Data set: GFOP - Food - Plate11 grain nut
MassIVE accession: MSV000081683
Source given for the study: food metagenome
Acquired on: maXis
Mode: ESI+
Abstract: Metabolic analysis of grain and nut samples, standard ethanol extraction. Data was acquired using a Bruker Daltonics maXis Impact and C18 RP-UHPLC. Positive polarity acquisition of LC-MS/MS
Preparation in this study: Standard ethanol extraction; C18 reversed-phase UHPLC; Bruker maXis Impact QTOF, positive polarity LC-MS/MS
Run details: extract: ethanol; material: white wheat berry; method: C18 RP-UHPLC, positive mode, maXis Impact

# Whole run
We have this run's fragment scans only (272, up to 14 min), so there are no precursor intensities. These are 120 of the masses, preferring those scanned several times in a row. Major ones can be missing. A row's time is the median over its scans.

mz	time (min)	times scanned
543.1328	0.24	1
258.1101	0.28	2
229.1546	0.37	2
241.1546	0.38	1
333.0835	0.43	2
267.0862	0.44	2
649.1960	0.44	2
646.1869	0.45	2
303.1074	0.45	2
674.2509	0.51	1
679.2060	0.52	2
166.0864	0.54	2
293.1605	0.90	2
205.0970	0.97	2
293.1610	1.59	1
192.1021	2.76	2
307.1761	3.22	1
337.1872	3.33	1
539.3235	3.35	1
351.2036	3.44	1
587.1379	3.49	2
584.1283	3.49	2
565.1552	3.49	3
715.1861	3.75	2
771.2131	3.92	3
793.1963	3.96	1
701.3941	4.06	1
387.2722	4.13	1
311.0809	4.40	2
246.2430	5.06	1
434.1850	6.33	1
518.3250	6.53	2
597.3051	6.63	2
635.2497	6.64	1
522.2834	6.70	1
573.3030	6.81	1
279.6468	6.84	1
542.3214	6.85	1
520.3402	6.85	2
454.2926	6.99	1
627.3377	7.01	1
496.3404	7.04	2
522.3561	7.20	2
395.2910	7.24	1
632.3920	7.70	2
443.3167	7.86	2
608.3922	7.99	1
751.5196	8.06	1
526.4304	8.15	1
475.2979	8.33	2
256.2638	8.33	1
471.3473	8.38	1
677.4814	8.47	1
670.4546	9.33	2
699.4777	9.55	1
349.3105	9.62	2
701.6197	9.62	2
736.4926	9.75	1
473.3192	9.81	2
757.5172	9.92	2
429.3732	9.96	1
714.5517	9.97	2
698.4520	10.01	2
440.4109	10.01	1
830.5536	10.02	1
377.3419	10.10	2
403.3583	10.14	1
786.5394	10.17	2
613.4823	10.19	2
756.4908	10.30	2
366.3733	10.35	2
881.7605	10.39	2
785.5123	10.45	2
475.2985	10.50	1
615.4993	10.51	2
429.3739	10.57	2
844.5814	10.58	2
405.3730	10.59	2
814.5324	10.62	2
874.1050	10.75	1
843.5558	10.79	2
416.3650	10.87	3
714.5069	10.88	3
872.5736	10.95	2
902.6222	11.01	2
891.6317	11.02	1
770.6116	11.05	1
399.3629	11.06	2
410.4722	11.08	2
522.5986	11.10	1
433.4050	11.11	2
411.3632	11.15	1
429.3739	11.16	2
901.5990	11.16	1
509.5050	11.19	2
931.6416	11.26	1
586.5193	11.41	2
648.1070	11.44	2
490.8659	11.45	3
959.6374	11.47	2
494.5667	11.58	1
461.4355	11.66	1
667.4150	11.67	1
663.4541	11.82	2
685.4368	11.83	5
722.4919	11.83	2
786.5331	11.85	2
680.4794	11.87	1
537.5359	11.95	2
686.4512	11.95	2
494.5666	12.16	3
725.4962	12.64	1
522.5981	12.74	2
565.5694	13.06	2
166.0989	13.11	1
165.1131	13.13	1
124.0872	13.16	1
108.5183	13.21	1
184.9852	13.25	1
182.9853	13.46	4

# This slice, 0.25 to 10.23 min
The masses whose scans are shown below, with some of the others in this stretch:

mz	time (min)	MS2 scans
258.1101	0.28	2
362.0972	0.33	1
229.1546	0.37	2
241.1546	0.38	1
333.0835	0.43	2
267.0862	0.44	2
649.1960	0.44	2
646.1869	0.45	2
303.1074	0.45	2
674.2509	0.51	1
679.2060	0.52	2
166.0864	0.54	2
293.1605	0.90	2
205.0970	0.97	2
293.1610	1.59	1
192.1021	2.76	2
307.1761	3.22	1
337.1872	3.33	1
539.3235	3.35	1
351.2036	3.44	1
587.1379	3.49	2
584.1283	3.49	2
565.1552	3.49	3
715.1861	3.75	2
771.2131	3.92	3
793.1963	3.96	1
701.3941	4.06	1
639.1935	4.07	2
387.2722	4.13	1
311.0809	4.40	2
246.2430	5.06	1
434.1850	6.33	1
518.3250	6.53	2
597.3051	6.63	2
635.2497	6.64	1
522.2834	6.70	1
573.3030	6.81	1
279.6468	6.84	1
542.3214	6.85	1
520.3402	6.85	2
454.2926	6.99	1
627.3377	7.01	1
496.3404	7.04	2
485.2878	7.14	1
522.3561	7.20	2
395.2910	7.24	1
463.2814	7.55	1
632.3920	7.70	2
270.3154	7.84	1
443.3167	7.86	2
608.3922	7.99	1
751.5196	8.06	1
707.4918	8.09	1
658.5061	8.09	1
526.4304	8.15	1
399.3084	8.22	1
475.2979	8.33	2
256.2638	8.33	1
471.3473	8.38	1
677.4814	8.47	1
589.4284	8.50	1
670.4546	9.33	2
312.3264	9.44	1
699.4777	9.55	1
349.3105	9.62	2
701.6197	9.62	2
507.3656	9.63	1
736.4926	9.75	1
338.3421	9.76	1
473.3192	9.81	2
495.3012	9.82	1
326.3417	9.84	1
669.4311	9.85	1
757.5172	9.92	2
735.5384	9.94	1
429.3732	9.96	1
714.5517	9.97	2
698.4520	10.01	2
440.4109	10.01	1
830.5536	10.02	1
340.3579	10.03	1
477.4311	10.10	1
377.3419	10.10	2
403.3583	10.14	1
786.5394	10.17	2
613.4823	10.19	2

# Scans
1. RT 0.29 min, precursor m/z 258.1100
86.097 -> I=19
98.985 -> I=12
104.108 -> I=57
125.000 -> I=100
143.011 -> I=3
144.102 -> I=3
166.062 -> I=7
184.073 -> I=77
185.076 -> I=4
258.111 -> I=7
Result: Glycero-3-phosphocholine, C8H20NO6P, [M+H]+, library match (level 2). SMILES C[N+](C)(C)CCOP(=O)([O-])OCC(O)CO. Belongs to Lipids and lipid-like molecules > Glycerophospholipids.
Peaks:
  86.097: C5H12N+ (loss of C3H9O6P)
  98.985: H4O4P+ (loss of C8H17NO2)
  104.108: C5H14NO+ choline
  125.000: C2H6O4P+ (loss of C6H15NO2)
  258.111: C8H21NO6P+ precursor

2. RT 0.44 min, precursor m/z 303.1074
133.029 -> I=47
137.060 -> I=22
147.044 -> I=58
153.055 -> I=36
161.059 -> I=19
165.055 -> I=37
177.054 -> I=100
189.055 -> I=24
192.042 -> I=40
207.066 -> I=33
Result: Best ion formula, uncertain: C13H19O8+. The call may need more than this one scan. Confidence 0.57.
Candidates for C13H18O8 [M+H]+, with the chance of each:
  Tachioside, COc1cc(OC2OC(CO)C(O)C(O)C2O)ccc1O, p=11%
  something else, p=89%
Peaks:
  133.029: C8H5O2+
  137.060: C8H9O2+ (loss of C5H10O6)
  147.044: C9H7O2+
  153.055: C8H9O3+ (loss of C5H10O5)
  165.055: C9H9O3+ (loss of C4H10O5)
  189.055: C11H9O3+
  192.042: C10H8O4+•
  207.066: C11H11O4+

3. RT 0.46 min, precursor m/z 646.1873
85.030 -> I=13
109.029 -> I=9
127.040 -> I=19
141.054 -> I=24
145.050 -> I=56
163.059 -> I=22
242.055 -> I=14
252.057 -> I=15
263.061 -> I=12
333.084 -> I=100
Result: Low-mass fragments fit 127.040 C6H7O3+, 109.029 C6H5O2+. No confident formula. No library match.

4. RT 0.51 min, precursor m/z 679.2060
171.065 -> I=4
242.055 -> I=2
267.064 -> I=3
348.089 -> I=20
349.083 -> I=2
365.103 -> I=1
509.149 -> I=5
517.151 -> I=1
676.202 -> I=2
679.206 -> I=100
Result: The ion is C26H40NaO19+. Another ion of the same compound would help confirm this.

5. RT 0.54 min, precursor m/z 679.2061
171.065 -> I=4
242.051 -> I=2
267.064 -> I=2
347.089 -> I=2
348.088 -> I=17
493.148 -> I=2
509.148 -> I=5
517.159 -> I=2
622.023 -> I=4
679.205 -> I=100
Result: Best ion formula, uncertain: C26H40NaO19+. Another ion of the same compound would help confirm this.

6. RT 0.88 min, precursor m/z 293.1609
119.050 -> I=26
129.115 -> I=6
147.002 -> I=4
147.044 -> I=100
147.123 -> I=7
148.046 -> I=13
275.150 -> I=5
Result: C14H21N4O3+; most likely C14H20N4O3 as [M+H]+. No structure assigned. Confidence 0.96. Likely class: Cinnamic acids and derivatives.
Candidates for C14H20N4O3 [M+H]+, with the chance of each:
  N=C(N)NCC(O)CCNC(=O)C=Cc1ccc(O)cc1, p=14%
  NC(N)=NCCC(O)CNC(=O)C=Cc1ccc(O)cc1, p=4%
  something else, p=82%
Peaks:
  119.050: C8H7O+ (loss of C6H14N4O2)
  129.115: C5H13N4+ (loss of C9H8O3)
  147.044: C7H5N3O+•

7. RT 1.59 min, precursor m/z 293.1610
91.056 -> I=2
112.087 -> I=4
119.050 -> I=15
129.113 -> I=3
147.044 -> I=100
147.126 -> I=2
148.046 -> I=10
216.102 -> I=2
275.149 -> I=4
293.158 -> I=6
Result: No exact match. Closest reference: Coumaroyl agmatine, NC(N)=NCCCCNC(=O)C=Cc1ccc(O)cc1 ([M+H]+ 277.1659), shifted by +15.9949 (+O). Likely C14H20N4O3, observed as [M+H]+. Most simply an extra oxygen (hydroxylated or oxidized form), position undetermined. The scaffold is a hypothesis.
Peaks:
  119.050: C8H7O+ (loss of C6H14N4O2)
  147.044: C9H7O2+ (loss of C5H14N4O)

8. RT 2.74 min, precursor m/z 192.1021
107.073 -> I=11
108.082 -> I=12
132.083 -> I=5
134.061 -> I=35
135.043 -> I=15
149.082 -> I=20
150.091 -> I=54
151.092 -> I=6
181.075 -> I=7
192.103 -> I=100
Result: The ion is C11H14NO2+. This scan alone may not settle the call.

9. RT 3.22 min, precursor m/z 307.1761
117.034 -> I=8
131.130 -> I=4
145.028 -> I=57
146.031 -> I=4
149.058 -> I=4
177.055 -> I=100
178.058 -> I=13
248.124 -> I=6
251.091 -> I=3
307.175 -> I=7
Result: C15H22N4O3, seen as [M+H]+. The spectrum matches Feruloyl agmatine, COc1cc(C=CC(=O)NCCCCN=C(N)N)ccc1O (MSI level 2). Class: Phenylpropanoids and polyketides / Cinnamic acids and derivatives.
Peaks:
  117.034: C8H5O+ (loss of C7H18N4O2)
  131.130: C5H15N4+ (*NCCCCN=C(N)N)
  145.028: C9H5O2+ (loss of C6H18N4O)
  177.055: C10H9O3+ feruloyl acylium
  307.175: C15H23N4O3+ precursor

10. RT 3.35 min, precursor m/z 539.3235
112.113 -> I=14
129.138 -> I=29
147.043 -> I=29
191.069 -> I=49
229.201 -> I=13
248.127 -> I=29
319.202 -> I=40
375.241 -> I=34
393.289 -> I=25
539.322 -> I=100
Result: C30H43N4O5+; most likely C30H42N4O5 as [M+H]+. No structure assigned. Confidence 0.98.
Candidates for C30H42N4O5 [M+H]+, with the chance of each:
  COc1ccc(C=CC(=O)N2CCCCNCCCNC(c3ccc(O)cc3)CC(=O)NCCC2)cc1OC (in silico), p=13%
  something else, p=87%
Peaks:
  112.113: C7H14N+
  147.043: C7H5N3O+•
  191.069: C9H9N3O2+•
  248.127: C12H16N4O2+•
  375.241: C20H31N4O3+ (loss of C10H12O2)
  393.289: C23H39NO4+•
  539.322: C30H43N4O5+ precursor

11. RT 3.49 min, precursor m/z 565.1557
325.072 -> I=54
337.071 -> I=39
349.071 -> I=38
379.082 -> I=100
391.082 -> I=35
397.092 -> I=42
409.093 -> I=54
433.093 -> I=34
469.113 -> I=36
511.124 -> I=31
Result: The ion is C26H29O14+.

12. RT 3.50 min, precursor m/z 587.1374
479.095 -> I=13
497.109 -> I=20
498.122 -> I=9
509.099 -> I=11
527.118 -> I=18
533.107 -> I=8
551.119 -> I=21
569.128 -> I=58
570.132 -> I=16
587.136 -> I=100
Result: Likely Schaftoside, O=c1cc(-c2ccc(O)cc2)oc2c(C3OCC(O)C(O)C3O)c(O)c(C3OC(CO)C(O)C(O)C3O)c(O)c12 or a close isomer (C26H28O14, [M+Na]+). Confidence 0.73. Likely class: Flavonoids.
Candidates for C26H28O14 [M+Na]+, with the chance of each:
  Schaftoside, O=c1cc(-c2ccc(O)cc2)oc2c(C3OCC(O)C(O)C3O)c(O)c(C3OC(CO)C(O)C(O)C3O)c(O)c12, p=36%
  Isoschaftoside, O=c1cc(-c2ccc(O)cc2)oc2c(C3OC(CO)C(O)C(O)C3O)c(O)c(C3OCC(O)C(O)C3O)c(O)c12, p=15%
  Apigenin 6-C-glucoside 8-C-arabinoside, O=c1cc(-c2ccc(O)cc2)oc2c(C3OC(CO)C(O)C3O)c(O)c(C3OC(CO)C(O)C(O)C3O)c(O)c12, p=11%
  COc1ccc(-c2cc(=O)c3c(O)c(C4OCC(O)C(O)C4O)c(O)c(C4OCC(O)C(O)C4O)c3o2)cc1O, p=5%
  O=c1cc(-c2ccc(O)cc2)oc2c(C3OC(CO)C(O)C(O)C3O)c(O)c(C3OC(CO)C(O)C3O)c(O)c12, p=3%
  something else, p=30%
Peaks:
  479.095: C23H20NaO10+ (loss of C3H8O4)
  527.118: C24H24NaO12+ (loss of C2H4O2)
  569.128: C26H26NaO13+ (loss of H2O)
  587.136: C26H28NaO14+ precursor

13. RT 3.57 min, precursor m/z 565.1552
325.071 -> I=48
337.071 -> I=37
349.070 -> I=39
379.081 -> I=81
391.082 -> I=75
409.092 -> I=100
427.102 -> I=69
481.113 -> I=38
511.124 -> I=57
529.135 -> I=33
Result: Appears at about the same time as scan 12, and the two masses fit one molecule, C26H28O14, as [M+Na]+ there and [M+H]+ here. That would make the ion C26H29O14+.

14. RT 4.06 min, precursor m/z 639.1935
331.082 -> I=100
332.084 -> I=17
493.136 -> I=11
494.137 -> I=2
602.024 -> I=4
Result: [M+H]+ of C29H34O16; a weak lead is Tricin 7-rutinoside, COc1cc(-c2cc(=O)c3c(O)cc(OC4OC(COC5OC(C)C(O)C(O)C5O)C(O)C(O)C4O)cc3o2)cc(OC)c1O or something close to it. Confidence 0.52. Likely class: Flavonoids.
Candidates for C29H34O16 [M+H]+, with the chance of each:
  Tricin 7-rutinoside, COc1cc(-c2cc(=O)c3c(O)cc(OC4OC(COC5OC(C)C(O)C(O)C5O)C(O)C(O)C4O)cc3o2)cc(OC)c1O, p=34%
  something else, p=66%
Peaks:
  331.082: C17H15O7+
  493.136: C23H25O12+ (loss of C6H10O4)

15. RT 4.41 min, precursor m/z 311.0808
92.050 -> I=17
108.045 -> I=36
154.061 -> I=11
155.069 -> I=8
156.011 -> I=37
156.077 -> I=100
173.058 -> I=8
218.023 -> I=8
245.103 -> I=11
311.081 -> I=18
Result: [M+H]+ of C12H14N4O4S, probably Sulfadimethoxine, COc1cc(NS(=O)(=O)c2ccc(N)cc2)nc(OC)n1. Confidence 0.79. Likely class: Benzene and substituted derivatives.
Candidates for C12H14N4O4S [M+H]+, with the chance of each:
  Sulfadimethoxine, COc1cc(NS(=O)(=O)c2ccc(N)cc2)nc(OC)n1, p=79%
  sulphamoprine, COc1cc(OC)nc(NS(=O)(=O)c2ccc(N)cc2)n1, p=9%
  Sulfadoxine, COc1ncnc(NS(=O)(=O)c2ccc(N)cc2)c1OC, p=5%
  something else, p=7%
Peaks:
  92.050: C6H6N+ (*c1ccc(N)cc1)
  108.045: C6H6NO+
  154.061: C6H8N3O2+ (*Nc1cc(OC)nc(OC)n1)
  156.011: C6H6NO2S+ (*S(=O)(=O)c1ccc(N)cc1)
  156.077: C6H10N3O2+ (*Nc1cc(OC)nc(OC)n1)
  311.081: C12H15N4O4S+ precursor

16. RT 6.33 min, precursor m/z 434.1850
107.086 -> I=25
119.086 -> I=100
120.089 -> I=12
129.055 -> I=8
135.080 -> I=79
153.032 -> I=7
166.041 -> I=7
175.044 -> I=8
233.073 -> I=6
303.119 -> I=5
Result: Low-mass fragments fit 129.055 C6H9O3+, 119.086 C9H11+, 107.086 C8H11+. No confident formula. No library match.

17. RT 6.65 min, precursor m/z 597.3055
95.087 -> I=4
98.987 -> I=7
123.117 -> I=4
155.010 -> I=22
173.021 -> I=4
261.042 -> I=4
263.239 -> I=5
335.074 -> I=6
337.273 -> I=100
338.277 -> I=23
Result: The ion is C27H50O12P+. This scan alone may not settle the call.

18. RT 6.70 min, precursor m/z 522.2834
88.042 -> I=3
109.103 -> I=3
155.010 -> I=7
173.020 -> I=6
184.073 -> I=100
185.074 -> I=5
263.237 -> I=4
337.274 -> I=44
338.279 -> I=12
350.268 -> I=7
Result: The ion is C24H45NO9P+. Confidence 0.99. Likely class: Glycerophospholipids.
Peaks:
  155.010: C3H8O5P+
  263.237: C18H31O+
  337.274: C21H37O3+ (loss of C3H8NO6P)

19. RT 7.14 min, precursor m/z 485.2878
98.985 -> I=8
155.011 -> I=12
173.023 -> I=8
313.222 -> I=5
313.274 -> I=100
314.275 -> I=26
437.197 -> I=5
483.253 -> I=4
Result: Probably LPG 16:0, C22H45O9P, as [M+H]+. Confidence 0.88.
Peaks:
  98.985: H4O4P+
  155.011: C3H8O5P+
  313.274: C19H37O3+ (loss of C3H9O6P)

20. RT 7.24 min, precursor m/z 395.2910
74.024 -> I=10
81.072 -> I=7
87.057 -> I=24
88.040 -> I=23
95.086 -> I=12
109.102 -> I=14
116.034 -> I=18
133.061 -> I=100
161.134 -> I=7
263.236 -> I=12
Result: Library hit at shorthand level: FA 18:2 amide of asparagine | C22H38N2O4 | [M+H]+. (N-acyl amide).
Peaks:
  87.057: C3H7N2O+
  88.040: C3H6NO2+
  95.086: C7H11+
  109.102: C8H13+
  116.034: C4H6NO3+
  133.061: C4H9N2O3+
  161.134: C12H17+

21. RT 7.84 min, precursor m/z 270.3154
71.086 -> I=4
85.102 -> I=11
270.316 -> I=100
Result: The ion is C18H40N+. Confidence 1.00. Likely class: Organonitrogen compounds.
Peaks:
  71.086: C5H11+ (loss of C13H29N)
  85.102: C6H13+ (loss of C12H27N)
  270.316: C18H40N+ precursor

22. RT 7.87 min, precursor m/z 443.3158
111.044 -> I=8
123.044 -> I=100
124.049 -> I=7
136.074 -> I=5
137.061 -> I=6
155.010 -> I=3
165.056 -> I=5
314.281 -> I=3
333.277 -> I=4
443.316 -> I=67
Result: C28H43O4+; most likely C28H42O4 as [M+H]+. No structure assigned. Confidence 0.98. Likely class: Phenols.
Candidates for C28H42O4 [M+H]+, with the chance of each:
  5-[16-(3,5-dihydroxyphenyl)hexadecyl]benzene-1,3-diol, Oc1cc(O)cc(CCCCCCCCCCCCCCCCc2cc(O)cc(O)c2)c1 (in silico), p=14%
  something else, p=86%
Peaks:
  111.044: C6H7O2+
  123.044: C7H7O2+
  165.056: C9H9O3+
  443.316: C28H43O4+ precursor

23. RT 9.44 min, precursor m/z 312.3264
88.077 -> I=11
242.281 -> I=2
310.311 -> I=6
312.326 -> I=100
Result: C20H42NO+; most likely C20H41NO as [M+H]+. No structure assigned. Confidence 0.98.
Candidates for C20H41NO [M+H]+, with the chance of each:
  N-hexadecylbutanamide, CCCCCCCCCCCCCCCCNC(=O)CCC, p=15%
  N-hexadecyl-2-methylpropanamide, CCCCCCCCCCCCCCCCNC(=O)C(C)C, p=6%
  4-hexadecylmorpholine, CCCCCCCCCCCCCCCCN1CCOCC1, p=4%
  something else, p=75%
Peaks:
  88.077: C4H10NO+
  312.326: C20H42NO+ precursor

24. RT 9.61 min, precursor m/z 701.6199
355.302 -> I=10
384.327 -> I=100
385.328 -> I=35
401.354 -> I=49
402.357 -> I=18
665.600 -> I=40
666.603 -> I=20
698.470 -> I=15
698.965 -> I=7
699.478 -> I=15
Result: Best ion formula, uncertain: C44H81N2O4+. Confidence 0.67. Likely class: Fatty Acyls.
Candidates for C44H80N2O4 [M+H]+, with the chance of each:
  CCCCCCC(O)CCCCCCCCCCC(=O)NCc1cccc(CNC(=O)CCCCCCCCCCC(O)CCCCCC)c1, p=28%
  CCCCCCC(O)CCCCCCCCCCC(=O)NCc1ccc(CNC(=O)CCCCCCCCCCC(O)CCCCCC)cc1, p=17%
  CCCCCCCC(O)CCCCCCCCCC(=O)NCc1cccc(CNC(=O)CCCCCCCCCC(O)CCCCCCC)c1, p=3%
  something else, p=52%
Peaks:
  355.302: C25H39O+
  384.327: C26H42NO+
  401.354: C26H45N2O+
  665.600: C44H77N2O2+ (loss of 2 H2O)

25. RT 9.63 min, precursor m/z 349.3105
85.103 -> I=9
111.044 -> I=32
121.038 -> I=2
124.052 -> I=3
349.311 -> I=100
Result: C23H41O2+; most likely C23H40O2 as [M+H]+. No structure assigned. Confidence 0.89.
Candidates for C23H40O2 [M+H]+, with the chance of each:
  5-Heptadecylresorcinol, CCCCCCCCCCCCCCCCCc1cc(O)cc(O)c1, p=37%
  4-heptadecoxyphenol, CCCCCCCCCCCCCCCCCOc1ccc(O)cc1, p=9%
  5-(15-methylhexadecyl)benzene-1,3-diol, CC(C)CCCCCCCCCCCCCCc1cc(O)cc(O)c1, p=8%
  4-heptadecylcatechol, CCCCCCCCCCCCCCCCCc1ccc(O)c(O)c1, p=6%
  3-Heptadecylcatechol, CCCCCCCCCCCCCCCCCc1cccc(O)c1O, p=5%
  something else, p=35%
Peaks:
  111.044: C6H7O2+
  349.311: C23H41O2+ precursor

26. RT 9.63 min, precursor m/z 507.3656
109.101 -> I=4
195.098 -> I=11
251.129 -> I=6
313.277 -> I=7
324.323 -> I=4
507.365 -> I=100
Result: Best ion formula, uncertain: C28H52NaO6+.

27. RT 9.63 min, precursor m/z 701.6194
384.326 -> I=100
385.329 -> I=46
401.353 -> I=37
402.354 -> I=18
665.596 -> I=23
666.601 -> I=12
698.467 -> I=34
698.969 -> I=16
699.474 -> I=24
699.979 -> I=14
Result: Best ion formula, uncertain: C44H81N2O4+. This scan alone may not settle the call.

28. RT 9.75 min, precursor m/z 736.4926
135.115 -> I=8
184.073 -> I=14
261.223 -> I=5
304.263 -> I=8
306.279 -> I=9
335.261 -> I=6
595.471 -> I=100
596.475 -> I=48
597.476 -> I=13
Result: The ion is C41H71NO8P+.

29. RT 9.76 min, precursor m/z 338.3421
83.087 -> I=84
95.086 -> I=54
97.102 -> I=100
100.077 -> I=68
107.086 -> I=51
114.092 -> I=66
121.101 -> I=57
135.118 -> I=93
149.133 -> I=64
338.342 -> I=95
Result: C22H44NO+; most likely C22H43NO as [M+H]+. No structure assigned. Confidence 0.96. Likely class: Fatty Acyls.
Peaks:
  83.087: C6H11+
  95.086: C7H11+
  97.102: C7H13+
  100.077: C5H10NO+
  107.086: C8H11+
  114.092: C6H12NO+
  121.101: C9H13+
  135.118: C10H15+
  149.133: C11H17+
  338.342: C22H44NO+ precursor

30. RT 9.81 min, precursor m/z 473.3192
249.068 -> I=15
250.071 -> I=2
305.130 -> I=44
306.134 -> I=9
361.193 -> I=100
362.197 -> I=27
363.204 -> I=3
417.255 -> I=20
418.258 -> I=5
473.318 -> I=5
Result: C29H46O3P+; most likely C29H45O3P as [M+H]+. No structure assigned. Confidence 0.94. Likely class: Benzene and substituted derivatives.
Candidates for C29H45O3P [M+H]+, with the chance of each:
  CC(C)(C)c1ccc(OP(C)(=O)Oc2ccc(C(C)(C)C)cc2C(C)(C)C)c(C(C)(C)C)c1, p=25%
  bis(2,4-ditert-butylphenyl) methyl phosphite, COP(Oc1ccc(C(C)(C)C)cc1C(C)(C)C)Oc1ccc(C(C)(C)C)cc1C(C)(C)C, p=14%
  Cc1cc(C(C)(C)C)c(OP(O)Oc2ccc(C(C)(C)C)cc2C(C)(C)C)c(C(C)(C)C)c1, p=11%
  something else, p=50%
Peaks:
  249.068: C13H14O3P+
  305.130: C17H22O3P+ (loss of C12H24)
  361.193: C21H30O3P+ (loss of C8H16)
  473.318: C29H46O3P+ precursor

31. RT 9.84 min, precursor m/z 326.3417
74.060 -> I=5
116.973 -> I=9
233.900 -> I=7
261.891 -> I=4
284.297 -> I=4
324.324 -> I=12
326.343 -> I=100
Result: The ion is C21H44NO+. This scan alone may not settle the call.

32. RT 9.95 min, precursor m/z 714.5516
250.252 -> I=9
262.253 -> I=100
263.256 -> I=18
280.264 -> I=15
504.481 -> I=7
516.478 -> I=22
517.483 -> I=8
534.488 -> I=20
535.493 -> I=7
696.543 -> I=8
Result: The ion is C40H76NO9+.

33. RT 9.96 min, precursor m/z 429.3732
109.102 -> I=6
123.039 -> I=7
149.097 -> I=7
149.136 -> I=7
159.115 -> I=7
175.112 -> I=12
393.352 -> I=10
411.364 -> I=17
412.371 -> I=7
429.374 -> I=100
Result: The ion is C29H49O2+. Confidence 1.00.
Peaks:
  109.102: C8H13+
  149.097: C10H13O+
  175.112: C12H15O+
  393.352: C29H45+ (loss of 2 H2O)
  411.364: C29H47O+ (loss of H2O)
  412.371: C29H48O+•
  429.374: C29H49O2+ precursor

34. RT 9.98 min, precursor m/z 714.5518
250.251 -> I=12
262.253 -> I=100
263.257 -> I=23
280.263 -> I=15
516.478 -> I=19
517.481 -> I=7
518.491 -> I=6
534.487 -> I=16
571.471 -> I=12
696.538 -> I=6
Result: Best ion formula, uncertain: C40H76NO9+. Another ion of the same compound would help confirm this. Confidence 0.52.
Peaks:
  262.253: C18H32N+
  516.478: C34H62NO2+ (loss of C6H14O7)

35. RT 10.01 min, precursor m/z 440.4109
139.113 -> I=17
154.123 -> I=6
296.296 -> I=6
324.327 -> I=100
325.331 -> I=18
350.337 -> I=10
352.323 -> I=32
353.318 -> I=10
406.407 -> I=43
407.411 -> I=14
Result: C27H54NO3+; most likely C27H53NO3 as [M+H]+. No structure assigned. Confidence 0.82.
Peaks:
  139.113: C9H15O+
  154.123: C9H16NO+
  296.296: C19H38NO+ (loss of C8H16O2)
  324.327: C21H42NO+ (loss of C6H12O2)
  352.323: C22H42NO2+ (loss of C5H12O)

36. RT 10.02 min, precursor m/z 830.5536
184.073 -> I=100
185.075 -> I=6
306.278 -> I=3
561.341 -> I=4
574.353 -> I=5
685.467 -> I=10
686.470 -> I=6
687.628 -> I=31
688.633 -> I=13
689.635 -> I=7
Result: Best ion formula, uncertain: C44H81NO11P+. Confidence 0.84.
Peaks:
  184.073: C5H15NO4P+
  574.353: C29H53NO8P+
  685.467: C34H70O11P+ (loss of C10H11N)

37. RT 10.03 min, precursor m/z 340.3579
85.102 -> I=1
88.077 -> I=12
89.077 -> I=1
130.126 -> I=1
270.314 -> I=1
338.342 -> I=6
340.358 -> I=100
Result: C22H46NO+; most likely C22H45NO as [M+H]+. No structure assigned. Confidence 0.99.
Candidates for C22H45NO [M+H]+, with the chance of each:
  N-octadecylbutanamide, CCCCCCCCCCCCCCCCCCNC(=O)CCC, p=6%
  2-methyl-N-octadecylpropanamide, CCCCCCCCCCCCCCCCCCNC(=O)C(C)C, p=4%
  4-octadecylmorpholine, CCCCCCCCCCCCCCCCCCN1CCOCC1, p=3%
  something else, p=87%
Peaks:
  85.102: C6H13+
  88.077: C4H10NO+
  340.358: C22H46NO+ precursor

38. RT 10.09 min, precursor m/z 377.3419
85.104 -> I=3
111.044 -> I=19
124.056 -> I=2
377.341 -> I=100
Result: Likely 5-Nonadecylresorcinol, CCCCCCCCCCCCCCCCCCCc1cc(O)cc(O)c1 or a close isomer (C25H44O2, [M+H]+). Confidence 0.75. Likely class: Phenols.
Peaks:
  111.044: C6H7O2+
  377.341: C25H45O2+ precursor

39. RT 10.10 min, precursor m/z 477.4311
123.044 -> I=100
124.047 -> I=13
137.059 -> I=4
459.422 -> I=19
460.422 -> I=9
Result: The ion is C31H57O3+. Confidence 0.99.
Peaks:
  123.044: C7H7O2+
  459.422: C31H55O2+ (loss of H2O)

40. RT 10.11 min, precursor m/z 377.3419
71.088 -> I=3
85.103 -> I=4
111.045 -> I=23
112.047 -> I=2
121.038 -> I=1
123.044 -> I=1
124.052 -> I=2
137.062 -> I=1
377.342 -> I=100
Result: Likely 5-Nonadecylresorcinol, CCCCCCCCCCCCCCCCCCCc1cc(O)cc(O)c1 or a close isomer (C25H44O2, [M+H]+). Confidence 0.75. Likely class: Phenols.
Peaks:
  111.045: C6H7O2+
  124.052: C7H8O2+•
  377.342: C25H45O2+ precursor

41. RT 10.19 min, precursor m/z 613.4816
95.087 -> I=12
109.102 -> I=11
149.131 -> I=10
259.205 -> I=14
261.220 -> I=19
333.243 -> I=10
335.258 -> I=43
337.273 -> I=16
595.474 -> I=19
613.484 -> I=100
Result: The ion is C39H65O5+. This scan alone may not settle the call.

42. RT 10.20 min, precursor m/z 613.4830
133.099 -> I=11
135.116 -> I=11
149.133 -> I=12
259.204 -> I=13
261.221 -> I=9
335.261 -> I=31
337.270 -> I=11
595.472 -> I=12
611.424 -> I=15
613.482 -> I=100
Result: The ion is C39H65O5+. This scan alone may not settle the call.

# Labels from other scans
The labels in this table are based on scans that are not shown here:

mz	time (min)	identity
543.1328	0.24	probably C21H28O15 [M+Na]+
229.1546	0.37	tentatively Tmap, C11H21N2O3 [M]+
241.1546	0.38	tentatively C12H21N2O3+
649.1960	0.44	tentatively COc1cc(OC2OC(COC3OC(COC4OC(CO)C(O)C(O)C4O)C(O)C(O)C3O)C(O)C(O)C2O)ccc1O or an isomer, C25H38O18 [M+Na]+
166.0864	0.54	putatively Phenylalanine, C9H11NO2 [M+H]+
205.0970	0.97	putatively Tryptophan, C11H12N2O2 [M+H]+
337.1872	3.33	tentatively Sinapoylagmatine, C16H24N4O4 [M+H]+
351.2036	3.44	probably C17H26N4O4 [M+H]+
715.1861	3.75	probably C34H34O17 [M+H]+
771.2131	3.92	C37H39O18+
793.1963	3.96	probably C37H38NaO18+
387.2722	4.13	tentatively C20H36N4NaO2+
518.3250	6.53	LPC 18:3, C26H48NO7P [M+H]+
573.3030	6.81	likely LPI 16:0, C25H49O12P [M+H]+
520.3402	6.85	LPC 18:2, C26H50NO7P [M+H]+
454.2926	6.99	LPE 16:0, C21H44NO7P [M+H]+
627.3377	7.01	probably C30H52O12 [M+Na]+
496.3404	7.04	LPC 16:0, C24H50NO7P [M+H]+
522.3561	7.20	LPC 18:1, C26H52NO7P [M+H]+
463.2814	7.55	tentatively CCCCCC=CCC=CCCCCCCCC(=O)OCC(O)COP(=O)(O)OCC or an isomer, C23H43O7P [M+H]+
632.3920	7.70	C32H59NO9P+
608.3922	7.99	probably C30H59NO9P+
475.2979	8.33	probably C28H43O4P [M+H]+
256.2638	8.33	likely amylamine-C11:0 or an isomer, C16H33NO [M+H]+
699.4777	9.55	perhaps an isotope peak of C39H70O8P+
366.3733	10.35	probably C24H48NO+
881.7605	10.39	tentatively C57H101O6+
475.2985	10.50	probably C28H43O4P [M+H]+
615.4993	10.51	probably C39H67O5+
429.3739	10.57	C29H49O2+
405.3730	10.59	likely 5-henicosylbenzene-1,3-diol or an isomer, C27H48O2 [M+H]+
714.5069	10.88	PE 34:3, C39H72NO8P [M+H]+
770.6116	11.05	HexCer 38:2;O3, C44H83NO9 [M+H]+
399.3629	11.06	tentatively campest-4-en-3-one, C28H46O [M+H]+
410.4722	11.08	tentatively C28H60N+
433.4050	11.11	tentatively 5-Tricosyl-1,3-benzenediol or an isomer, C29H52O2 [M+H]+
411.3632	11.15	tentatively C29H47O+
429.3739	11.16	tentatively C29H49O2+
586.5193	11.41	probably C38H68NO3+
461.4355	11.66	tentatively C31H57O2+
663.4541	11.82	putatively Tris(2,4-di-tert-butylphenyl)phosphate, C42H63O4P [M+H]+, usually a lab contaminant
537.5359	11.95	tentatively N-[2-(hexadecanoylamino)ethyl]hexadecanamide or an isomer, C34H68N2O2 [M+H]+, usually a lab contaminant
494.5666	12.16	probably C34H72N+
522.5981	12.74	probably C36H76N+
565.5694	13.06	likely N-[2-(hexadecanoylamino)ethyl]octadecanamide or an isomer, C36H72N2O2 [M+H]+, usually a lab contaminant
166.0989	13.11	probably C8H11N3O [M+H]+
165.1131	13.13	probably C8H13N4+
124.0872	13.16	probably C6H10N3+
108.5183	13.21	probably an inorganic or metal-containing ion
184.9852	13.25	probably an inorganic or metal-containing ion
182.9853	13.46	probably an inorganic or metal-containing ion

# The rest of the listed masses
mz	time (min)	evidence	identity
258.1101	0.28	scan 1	putatively Glycero-3-phosphocholine, C8H20NO6P [M+H]+
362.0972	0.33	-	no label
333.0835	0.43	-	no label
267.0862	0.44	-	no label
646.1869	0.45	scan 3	no label
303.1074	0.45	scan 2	tentatively C13H19O8+
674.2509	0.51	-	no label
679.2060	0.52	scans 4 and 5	probably C26H40NaO19+
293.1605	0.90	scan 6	probably C14H20N4O3 [M+H]+
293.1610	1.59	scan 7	probably C14H20N4O3 [M+H]+
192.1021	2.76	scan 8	probably C11H14NO2+
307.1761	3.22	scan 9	putatively Feruloyl agmatine, C15H22N4O3 [M+H]+
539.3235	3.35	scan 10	probably C30H42N4O5 [M+H]+
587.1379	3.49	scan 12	likely Schaftoside or an isomer, C26H28O14 [M+Na]+
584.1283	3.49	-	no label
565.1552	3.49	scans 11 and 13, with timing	probably [M+H]+ of the molecule that gives 587.1379 (likely Schaftoside or an isomer)
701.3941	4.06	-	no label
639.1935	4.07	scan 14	tentatively Tricin 7-rutinoside or an isomer, C29H34O16 [M+H]+
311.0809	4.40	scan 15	likely Sulfadimethoxine, C12H14N4O4S [M+H]+, often an added standard
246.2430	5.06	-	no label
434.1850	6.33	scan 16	no label
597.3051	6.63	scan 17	probably C27H50O12P+
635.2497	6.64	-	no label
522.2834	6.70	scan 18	C24H45NO9P+
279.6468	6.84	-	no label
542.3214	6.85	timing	probably [M+Na]+ of the molecule that gives 520.3402 (LPC 18:2)
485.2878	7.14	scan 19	likely LPG 16:0, C22H45O9P [M+H]+
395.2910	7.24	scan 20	putatively FA 18:2 amide of asparagine, C22H38N2O4 [M+H]+
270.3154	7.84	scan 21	C18H40N+
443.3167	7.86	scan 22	probably C28H42O4 [M+H]+
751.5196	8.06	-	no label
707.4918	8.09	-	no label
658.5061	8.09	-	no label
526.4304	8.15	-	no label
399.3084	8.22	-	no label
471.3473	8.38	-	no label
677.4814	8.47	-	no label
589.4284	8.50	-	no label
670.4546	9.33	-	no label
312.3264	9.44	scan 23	probably C20H41NO [M+H]+
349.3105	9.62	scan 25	probably C23H40O2 [M+H]+
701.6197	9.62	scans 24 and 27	tentatively C44H81N2O4+
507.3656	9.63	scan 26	tentatively C28H52NaO6+
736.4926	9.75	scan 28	probably C41H71NO8P+
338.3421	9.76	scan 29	probably C22H43NO [M+H]+
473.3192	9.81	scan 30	probably C29H45O3P [M+H]+
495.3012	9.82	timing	probably [M+Na]+ of the molecule that gives 473.3192 (C29H45O3P)
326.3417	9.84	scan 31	probably C21H44NO+
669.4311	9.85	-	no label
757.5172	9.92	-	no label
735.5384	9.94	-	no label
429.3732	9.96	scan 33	C29H49O2+
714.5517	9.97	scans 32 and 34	probably C40H76NO9+
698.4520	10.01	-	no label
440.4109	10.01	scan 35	probably C27H53NO3 [M+H]+
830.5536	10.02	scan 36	tentatively C44H81NO11P+
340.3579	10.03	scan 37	probably C22H45NO [M+H]+
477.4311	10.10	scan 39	C31H57O3+
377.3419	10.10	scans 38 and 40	likely 5-Nonadecylresorcinol or an isomer, C25H44O2 [M+H]+
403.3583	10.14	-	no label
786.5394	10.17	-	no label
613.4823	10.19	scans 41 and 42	probably C39H65O5+
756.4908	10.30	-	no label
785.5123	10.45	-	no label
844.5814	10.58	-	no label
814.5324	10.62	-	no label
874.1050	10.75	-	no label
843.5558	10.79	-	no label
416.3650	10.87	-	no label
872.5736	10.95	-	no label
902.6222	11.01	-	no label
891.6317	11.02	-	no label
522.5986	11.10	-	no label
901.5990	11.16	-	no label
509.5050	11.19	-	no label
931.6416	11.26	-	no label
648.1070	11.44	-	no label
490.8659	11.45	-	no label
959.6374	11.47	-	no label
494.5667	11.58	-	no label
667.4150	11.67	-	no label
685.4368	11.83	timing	probably [M+Na]+ of the molecule that gives 663.4541 (putatively Tris(2,4-di-tert-butylphenyl)phosphate), usually a lab contaminant
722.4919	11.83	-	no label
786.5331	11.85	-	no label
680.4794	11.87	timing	probably [M+NH4]+ of the molecule that gives 663.4541 (putatively Tris(2,4-di-tert-butylphenyl)phosphate), usually a lab contaminant
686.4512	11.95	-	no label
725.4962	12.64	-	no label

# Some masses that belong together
- At 3.49 min, 2 masses probably come from one molecule, likely Schaftoside or an isomer (C26H28O14): 587.1379 [M+Na]+ and 565.1552 [M+H]+.
- At 6.85 min, 2 masses probably come from one molecule, LPC 18:2 (C26H50NO7P): 520.3402 [M+H]+ and 542.3214 [M+Na]+.
- At 9.81 min, 2 masses probably come from one molecule, C29H45O3P: 473.3192 [M+H]+ and 495.3012 [M+Na]+.
- At 11.82 min, 3 masses probably come from one molecule, putatively Tris(2,4-di-tert-butylphenyl)phosphate (C42H63O4P), usually a lab contaminant: 663.4541 [M+H]+, 685.4368 [M+Na]+ and 680.4794 [M+NH4]+.